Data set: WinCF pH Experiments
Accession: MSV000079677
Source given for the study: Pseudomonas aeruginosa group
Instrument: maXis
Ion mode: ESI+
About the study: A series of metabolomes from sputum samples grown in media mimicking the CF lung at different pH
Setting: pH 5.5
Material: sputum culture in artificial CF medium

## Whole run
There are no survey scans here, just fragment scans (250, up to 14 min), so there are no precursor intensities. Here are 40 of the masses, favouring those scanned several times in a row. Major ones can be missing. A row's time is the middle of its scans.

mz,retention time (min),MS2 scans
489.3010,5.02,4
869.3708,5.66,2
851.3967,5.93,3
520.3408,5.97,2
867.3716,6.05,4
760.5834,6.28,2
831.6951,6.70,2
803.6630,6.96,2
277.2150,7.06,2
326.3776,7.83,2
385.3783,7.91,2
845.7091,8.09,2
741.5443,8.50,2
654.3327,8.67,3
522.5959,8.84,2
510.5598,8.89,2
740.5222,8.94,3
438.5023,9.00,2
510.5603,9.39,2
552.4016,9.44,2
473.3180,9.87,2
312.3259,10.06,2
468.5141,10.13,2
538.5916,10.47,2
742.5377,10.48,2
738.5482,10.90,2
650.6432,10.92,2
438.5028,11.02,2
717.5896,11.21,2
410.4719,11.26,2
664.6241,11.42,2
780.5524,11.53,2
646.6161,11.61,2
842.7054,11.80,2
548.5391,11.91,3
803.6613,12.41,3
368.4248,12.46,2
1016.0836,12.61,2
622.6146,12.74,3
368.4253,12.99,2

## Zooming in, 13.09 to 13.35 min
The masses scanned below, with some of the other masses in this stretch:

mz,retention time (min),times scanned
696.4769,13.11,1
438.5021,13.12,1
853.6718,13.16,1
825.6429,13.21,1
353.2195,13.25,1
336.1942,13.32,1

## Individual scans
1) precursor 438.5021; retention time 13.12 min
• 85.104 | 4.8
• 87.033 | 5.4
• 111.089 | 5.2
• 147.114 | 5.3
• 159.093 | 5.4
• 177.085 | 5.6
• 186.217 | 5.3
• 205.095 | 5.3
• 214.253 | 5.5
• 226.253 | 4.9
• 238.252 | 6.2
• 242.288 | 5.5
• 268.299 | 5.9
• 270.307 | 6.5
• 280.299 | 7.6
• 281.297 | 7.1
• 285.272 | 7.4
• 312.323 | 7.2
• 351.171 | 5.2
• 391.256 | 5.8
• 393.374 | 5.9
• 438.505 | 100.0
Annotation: Best ion formula, uncertain: C30H64N+. A better scan would help confirm this.

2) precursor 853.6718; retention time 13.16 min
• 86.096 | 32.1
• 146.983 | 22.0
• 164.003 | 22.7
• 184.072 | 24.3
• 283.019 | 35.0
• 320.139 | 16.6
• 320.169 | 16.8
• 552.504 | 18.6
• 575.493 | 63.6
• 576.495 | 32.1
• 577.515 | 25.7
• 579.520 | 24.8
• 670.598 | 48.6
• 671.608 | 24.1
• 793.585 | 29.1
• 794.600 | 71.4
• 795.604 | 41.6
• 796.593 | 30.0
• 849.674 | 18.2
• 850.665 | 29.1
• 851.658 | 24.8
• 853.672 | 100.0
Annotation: Best ion formula, uncertain: C47H95N2NaO7P+. This ion alone may not settle the call.

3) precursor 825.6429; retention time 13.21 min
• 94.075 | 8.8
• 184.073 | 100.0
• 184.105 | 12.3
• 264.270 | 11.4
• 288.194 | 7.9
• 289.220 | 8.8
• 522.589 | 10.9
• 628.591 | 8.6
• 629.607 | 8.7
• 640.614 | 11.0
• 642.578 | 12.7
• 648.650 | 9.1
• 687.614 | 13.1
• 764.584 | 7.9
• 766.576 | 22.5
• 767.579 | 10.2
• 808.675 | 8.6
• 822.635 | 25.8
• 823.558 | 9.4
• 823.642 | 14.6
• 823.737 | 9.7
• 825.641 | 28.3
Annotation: Best ion formula, uncertain: C47H90N2O7P+.
Fragment ions: 766.576 C44H81NO7P+ (C3H9N lost); 825.641 C47H90N2O7P+ (precursor)

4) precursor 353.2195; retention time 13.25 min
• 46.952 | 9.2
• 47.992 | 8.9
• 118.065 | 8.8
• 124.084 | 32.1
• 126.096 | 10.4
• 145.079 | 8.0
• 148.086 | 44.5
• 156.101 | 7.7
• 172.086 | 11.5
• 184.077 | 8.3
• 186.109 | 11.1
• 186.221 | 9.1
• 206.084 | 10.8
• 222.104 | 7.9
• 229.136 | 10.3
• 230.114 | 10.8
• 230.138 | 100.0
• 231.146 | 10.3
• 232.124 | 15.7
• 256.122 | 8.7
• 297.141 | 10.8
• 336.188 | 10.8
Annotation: By mass alone: 118.065 C8H8N+.

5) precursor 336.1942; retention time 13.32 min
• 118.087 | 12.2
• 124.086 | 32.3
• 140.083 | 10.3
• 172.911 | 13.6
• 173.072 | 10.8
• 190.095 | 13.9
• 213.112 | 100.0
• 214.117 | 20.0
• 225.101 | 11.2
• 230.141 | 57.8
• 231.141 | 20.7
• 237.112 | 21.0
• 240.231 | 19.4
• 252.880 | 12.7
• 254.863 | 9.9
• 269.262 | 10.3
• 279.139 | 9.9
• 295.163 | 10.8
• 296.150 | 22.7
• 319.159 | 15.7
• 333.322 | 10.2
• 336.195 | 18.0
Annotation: Best ion formula, uncertain: C18H22N7+. A better scan would help confirm this.

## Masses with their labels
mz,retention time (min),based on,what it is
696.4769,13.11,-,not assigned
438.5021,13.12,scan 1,tentatively C30H64N+
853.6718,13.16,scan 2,tentatively C47H95N2NaO7P+
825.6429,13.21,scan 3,tentatively C47H90N2O7P+
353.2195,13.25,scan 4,not assigned
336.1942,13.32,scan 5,tentatively C18H22N7+